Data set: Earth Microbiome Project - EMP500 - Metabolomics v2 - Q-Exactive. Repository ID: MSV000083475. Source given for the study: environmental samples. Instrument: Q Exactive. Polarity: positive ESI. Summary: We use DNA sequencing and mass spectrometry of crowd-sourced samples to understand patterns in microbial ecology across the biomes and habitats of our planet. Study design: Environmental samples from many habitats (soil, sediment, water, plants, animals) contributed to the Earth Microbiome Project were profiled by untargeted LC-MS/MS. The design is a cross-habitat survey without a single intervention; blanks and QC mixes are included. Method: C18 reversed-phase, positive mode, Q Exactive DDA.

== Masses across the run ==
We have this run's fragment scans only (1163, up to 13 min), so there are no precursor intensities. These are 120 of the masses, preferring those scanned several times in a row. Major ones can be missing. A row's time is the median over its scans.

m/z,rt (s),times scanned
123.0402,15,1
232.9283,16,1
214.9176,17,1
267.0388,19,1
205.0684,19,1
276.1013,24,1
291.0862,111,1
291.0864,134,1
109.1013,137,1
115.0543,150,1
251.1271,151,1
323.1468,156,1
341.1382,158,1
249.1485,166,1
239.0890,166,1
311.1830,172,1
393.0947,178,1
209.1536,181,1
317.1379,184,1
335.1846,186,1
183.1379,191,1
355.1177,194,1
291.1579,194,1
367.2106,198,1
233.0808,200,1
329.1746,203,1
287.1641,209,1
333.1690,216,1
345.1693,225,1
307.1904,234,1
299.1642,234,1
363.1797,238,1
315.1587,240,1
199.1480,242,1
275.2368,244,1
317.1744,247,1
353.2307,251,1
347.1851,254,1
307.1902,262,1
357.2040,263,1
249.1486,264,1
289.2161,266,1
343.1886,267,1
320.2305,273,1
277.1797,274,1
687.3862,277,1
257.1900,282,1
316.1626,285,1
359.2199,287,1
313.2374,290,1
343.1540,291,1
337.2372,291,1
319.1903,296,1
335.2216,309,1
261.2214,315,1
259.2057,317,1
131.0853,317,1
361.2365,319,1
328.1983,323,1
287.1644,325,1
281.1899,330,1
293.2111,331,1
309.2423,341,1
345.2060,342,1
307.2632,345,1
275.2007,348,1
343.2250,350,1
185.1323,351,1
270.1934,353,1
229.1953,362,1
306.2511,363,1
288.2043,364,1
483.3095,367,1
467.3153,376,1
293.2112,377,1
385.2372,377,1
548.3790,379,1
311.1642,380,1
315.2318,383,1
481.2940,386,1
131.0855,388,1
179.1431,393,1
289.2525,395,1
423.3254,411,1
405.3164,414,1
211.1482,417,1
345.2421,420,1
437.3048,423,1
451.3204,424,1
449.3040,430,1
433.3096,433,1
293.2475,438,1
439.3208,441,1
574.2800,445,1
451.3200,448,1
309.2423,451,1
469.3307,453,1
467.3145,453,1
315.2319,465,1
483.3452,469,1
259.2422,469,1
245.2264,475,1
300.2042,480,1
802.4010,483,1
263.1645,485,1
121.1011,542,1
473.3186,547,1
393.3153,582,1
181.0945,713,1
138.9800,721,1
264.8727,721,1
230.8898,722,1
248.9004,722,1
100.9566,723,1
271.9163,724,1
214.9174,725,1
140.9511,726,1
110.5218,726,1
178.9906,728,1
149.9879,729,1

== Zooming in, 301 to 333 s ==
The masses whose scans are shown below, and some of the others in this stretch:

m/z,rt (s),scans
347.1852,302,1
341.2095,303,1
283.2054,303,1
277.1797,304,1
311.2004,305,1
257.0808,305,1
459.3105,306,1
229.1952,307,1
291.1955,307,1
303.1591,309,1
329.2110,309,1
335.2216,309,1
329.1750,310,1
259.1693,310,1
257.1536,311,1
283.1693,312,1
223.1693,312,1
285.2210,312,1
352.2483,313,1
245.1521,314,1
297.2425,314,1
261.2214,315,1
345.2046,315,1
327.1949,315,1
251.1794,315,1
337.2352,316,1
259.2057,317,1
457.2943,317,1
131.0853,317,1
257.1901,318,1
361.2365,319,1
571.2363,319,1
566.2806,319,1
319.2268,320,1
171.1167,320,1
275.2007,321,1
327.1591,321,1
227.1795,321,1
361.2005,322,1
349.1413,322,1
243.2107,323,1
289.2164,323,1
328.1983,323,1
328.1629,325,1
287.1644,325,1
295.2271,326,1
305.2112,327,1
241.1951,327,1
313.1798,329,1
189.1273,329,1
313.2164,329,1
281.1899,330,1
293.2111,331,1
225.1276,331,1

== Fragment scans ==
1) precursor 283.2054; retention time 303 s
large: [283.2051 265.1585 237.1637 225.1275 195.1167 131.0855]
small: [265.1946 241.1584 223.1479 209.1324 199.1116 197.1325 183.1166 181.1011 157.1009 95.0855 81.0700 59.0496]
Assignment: Assigned product ions: 237.1637 C18H21+, 225.1275 C16H17O+, 195.1167 C15H15+, 181.1011 C14H13+. Composition C20H27O+; not identified further.

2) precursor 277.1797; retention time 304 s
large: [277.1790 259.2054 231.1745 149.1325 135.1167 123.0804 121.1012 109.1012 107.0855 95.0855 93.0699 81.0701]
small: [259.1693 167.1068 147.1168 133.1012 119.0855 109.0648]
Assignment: Composition C17H25O3+; not identified further.

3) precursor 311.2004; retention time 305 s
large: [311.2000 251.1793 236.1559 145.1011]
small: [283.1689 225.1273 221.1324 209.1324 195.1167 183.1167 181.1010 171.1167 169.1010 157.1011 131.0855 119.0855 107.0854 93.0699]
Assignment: Composition C21H27O2+; not identified further.

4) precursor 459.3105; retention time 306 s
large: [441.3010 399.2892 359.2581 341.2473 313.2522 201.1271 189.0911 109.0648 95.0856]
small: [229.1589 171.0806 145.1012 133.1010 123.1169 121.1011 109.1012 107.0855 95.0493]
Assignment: Composition C28H43O5+; not identified further.

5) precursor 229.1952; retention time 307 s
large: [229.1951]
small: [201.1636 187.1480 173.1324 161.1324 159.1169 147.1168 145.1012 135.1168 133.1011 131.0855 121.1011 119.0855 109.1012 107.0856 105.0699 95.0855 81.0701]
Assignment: Composition C17H25+; not identified further.

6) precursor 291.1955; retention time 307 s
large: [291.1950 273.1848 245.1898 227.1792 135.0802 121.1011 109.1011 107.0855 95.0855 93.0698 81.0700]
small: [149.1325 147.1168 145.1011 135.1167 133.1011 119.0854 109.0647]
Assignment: Composition C18H27O3+; not identified further.

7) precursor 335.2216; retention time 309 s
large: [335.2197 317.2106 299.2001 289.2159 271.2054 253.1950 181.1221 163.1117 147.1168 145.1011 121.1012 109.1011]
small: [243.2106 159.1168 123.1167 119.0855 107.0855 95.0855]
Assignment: Fragment formulas: 317.2106 C20H29O3+, 299.2001 C20H27O2+, 289.2159 C19H29O2+, 271.2054 C19H27O+, 253.1950 C19H25+, 163.1117 C11H15O+. C20H31O4+; most likely C20H30O4 as [M+H]+. No structure assigned.
Structure candidates for C20H30O4 [M+H]+, most likely first: 0.13 C=CC1(C)CC(O)C2(CCC3C(C)(C(=O)O)CCCC3(C)C2=O)C1 | 0.06 CC1(C(=O)O)CCCC2(C)C3CCC4CC3(CCC12)CC4C(=O)O | 0.05 CC(C)C1=CC23CCC4C(C)(C(=O)O)CCCC4(C)C2CC1OO3 | 0.04 CC1C(=O)C23CCC4C(C)(C(=O)O)CCCC4(C)C2(O)CCC1C3 | 0.03 Agathic acid, C=C1CCC2C(C)(C(=O)O)CCCC2(C)C1CCC(C)=CC(=O)O | 0.69 none of these

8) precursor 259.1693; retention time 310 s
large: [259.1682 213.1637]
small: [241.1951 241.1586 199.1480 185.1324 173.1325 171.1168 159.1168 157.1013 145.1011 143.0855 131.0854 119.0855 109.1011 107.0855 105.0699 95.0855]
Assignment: Assigned product ions: 213.1637 C16H21+, 119.0855 C9H11+. Composition C17H23O2+; not identified further.

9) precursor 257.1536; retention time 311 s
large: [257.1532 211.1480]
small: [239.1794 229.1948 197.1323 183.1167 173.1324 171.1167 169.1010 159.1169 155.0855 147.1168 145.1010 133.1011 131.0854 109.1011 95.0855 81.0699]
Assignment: Composition C17H21O2+; not identified further.

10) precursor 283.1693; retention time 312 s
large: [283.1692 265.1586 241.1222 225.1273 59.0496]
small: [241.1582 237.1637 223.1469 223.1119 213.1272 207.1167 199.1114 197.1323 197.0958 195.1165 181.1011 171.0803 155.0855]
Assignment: Composition C19H23O2+; not identified further.

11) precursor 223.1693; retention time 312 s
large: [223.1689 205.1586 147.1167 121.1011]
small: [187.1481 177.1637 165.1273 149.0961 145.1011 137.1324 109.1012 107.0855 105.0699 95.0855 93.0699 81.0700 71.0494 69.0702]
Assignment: Assigned product ions: 205.1586 C14H21O+, 107.0855 C8H11+, 95.0855 C7H11+, 81.0700 C6H9+. Composition C14H23O2+; not identified further.

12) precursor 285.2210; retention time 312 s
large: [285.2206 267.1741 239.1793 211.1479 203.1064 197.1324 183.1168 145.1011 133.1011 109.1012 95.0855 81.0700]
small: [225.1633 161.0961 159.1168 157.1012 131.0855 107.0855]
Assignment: Composition C20H29O+; not identified further.

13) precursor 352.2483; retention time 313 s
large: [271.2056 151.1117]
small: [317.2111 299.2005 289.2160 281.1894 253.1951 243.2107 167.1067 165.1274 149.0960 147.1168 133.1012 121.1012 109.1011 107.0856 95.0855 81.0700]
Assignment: Appears at about the same time as scan 7, and the two masses fit one molecule, C20H30O4, as [M+H]+ there and [M+NH4]+ here. The ion is then C20H34NO4+.

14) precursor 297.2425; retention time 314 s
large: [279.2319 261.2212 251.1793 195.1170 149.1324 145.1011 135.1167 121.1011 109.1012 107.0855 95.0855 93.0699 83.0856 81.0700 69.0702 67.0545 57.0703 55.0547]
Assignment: Composition C18H33O3+; not identified further.

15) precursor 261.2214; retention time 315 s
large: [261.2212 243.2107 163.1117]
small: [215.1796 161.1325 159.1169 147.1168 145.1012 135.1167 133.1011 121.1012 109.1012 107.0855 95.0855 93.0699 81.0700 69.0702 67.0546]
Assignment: Composition C18H29O+; not identified further.

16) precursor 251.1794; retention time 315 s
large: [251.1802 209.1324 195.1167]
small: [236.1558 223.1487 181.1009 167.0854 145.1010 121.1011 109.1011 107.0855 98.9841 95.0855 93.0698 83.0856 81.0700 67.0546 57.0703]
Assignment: Composition C19H23+; not identified further.

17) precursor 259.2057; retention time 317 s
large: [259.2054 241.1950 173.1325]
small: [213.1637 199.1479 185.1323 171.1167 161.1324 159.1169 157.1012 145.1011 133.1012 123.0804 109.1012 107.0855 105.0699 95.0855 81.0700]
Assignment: Composition C18H27O+; not identified further.

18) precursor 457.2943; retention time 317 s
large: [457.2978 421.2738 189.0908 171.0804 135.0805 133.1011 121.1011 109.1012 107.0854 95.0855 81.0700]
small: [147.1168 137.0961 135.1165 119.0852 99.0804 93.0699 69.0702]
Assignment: Composition C28H41O5+; not identified further.

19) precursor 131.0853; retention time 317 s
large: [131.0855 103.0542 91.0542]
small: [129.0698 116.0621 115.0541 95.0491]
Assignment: Peaks explained: 115.0541 C9H7+, 103.0542 C8H7+, 91.0542 C7H7+. Composition C10H11+; not identified further.

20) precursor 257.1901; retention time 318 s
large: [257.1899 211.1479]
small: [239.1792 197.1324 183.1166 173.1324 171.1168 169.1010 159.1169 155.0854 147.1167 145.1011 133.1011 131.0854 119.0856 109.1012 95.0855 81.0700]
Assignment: Composition C18H25O+; not identified further.

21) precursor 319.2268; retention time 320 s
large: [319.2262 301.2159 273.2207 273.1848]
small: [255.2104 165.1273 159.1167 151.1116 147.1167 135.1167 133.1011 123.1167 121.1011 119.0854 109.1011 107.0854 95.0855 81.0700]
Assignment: Fragment formulas: 301.2159 C20H29O2+, 273.2207 C19H29O+. Composition C20H31O3+; not identified further.

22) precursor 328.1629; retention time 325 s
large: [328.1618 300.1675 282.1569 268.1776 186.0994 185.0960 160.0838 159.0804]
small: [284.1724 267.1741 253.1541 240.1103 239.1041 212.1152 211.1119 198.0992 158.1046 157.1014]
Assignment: Ion formula probably C20H23O4+. The selected precursor is its M+1 isotope peak.

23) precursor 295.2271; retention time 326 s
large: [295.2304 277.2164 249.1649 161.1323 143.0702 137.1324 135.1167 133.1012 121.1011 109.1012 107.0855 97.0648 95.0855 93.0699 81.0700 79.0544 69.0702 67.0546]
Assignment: Fragments: 277.2164 C18H29O2+, 81.0700 C6H9+. Composition C18H31O3+; not identified further.

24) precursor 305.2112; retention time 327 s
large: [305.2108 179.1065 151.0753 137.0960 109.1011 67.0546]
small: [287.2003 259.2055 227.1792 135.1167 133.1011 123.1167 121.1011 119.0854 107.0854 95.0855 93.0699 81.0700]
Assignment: Composition C19H29O3+; not identified further.

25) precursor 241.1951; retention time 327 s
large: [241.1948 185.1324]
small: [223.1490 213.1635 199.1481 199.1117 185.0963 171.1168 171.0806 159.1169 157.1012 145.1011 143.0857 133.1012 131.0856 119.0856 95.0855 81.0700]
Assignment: Peaks explained: 213.1635 C16H21+, 199.1481 C15H19+, 185.1324 C14H17+, 143.0857 C11H11+, 119.0856 C9H11+, 95.0855 C7H11+. Composition C18H25+; not identified further.

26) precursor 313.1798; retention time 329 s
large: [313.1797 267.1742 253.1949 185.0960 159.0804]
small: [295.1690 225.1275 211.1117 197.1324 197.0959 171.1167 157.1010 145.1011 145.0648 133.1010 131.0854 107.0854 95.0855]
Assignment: Level 3: related to the [M+H-H2O]+ ion of 7-hydroxy-1,4a-dimethyl-9-oxo-7-propan-2-yl-2,3,4,4b,5,6,10,10a-octahydrophenanthrene-1-carboxylic acid, CC(C)C1(O)C=C2C(=O)CC3C(C)(C(=O)O)CCCC3(C)C2CC1, with -H4 (-4.0313 Da). 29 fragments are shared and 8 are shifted. That gives C20H25O3+. The scaffold is a hypothesis.

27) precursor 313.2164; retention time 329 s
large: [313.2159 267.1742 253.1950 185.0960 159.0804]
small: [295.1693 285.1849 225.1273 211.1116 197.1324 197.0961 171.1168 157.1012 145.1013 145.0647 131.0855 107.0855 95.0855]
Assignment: Peaks explained: 267.1742 C19H23O+, 253.1950 C19H25+, 185.0960 C13H13O+, 159.0804 C11H11O+. Composition C21H29O2+; not identified further.
Structure candidates for C21H30O3 [M+H-H2O]+, most likely first: 0.22 Dehydroepiandrosterone acetate, CC(=O)OC1CCC2(C)C(=CCC3C4CCC(=O)C4(C)CCC32)C1 | 0.78 none of these

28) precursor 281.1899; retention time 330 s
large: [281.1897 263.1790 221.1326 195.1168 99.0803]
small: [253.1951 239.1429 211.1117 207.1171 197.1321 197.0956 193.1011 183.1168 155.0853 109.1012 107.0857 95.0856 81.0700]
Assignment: Fragment formulas: 221.1326 C17H17+, 195.1168 C15H15+. Composition C20H25O+; not identified further.

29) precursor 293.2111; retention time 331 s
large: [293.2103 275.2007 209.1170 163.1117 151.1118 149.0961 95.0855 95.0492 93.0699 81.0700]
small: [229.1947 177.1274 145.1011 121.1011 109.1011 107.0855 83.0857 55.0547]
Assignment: Assigned ions: 275.2007 C18H27O2+, 163.1117 C11H15O+, 95.0492 C6H7O+. Composition C18H29O3+; not identified further.

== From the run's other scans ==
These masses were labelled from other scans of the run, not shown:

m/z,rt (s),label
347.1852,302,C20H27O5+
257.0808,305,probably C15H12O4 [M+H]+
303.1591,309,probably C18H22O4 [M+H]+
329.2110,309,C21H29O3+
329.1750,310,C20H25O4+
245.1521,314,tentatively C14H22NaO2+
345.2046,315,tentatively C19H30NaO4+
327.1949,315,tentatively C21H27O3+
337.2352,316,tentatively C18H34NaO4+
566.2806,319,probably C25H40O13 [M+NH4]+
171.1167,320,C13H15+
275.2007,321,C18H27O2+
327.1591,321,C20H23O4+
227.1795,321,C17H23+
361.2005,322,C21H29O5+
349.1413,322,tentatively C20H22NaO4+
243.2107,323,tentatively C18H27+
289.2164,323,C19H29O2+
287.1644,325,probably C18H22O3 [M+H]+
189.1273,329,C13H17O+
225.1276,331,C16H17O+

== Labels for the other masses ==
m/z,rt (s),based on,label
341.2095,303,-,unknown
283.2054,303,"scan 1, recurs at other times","C20H27O+ (perhaps background, or a peak's tail)"
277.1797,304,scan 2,C17H25O3+
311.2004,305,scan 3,C21H27O2+
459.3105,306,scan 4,C28H43O5+
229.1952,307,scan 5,C17H25+
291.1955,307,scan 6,C18H27O3+
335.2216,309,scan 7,probably C20H30O4 [M+H]+
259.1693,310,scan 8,C17H23O2+
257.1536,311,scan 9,C17H21O2+
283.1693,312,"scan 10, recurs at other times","C19H23O2+ (perhaps background, or a peak's tail)"
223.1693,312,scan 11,C14H23O2+
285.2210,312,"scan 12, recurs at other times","C20H29O+ (perhaps background, or a peak's tail)"
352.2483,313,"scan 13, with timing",probably [M+NH4]+ of the molecule that gives 335.2216 (C20H30O4)
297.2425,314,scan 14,C18H33O3+
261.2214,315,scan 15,C18H29O+
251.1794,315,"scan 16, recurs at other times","C19H23+ (perhaps background, or a peak's tail)"
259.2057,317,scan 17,C18H27O+
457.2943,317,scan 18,C28H41O5+
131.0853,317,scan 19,C10H11+
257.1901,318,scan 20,C18H25O+
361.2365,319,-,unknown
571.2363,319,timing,probably [M+Na]+ of the molecule that gives 566.2806 (C25H40O13)
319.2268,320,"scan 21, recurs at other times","C20H31O3+ (perhaps background, or a peak's tail)"
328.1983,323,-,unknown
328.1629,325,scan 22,perhaps an isotope peak of C20H23O4+
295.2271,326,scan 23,C18H31O3+
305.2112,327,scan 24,C19H29O3+
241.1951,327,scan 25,C18H25+
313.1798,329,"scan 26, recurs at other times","C20H25O3+ (perhaps background, or a peak's tail)"
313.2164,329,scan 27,C21H29O2+
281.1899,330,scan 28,C20H25O+
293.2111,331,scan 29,C18H29O3+

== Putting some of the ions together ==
- At 309 s, 2 masses probably come from one molecule, C20H30O4: 335.2216 [M+H]+ and 352.2483 [M+NH4]+.
- At 319 s, 2 masses probably come from one molecule, C25H40O13: 566.2806 [M+NH4]+ and 571.2363 [M+Na]+.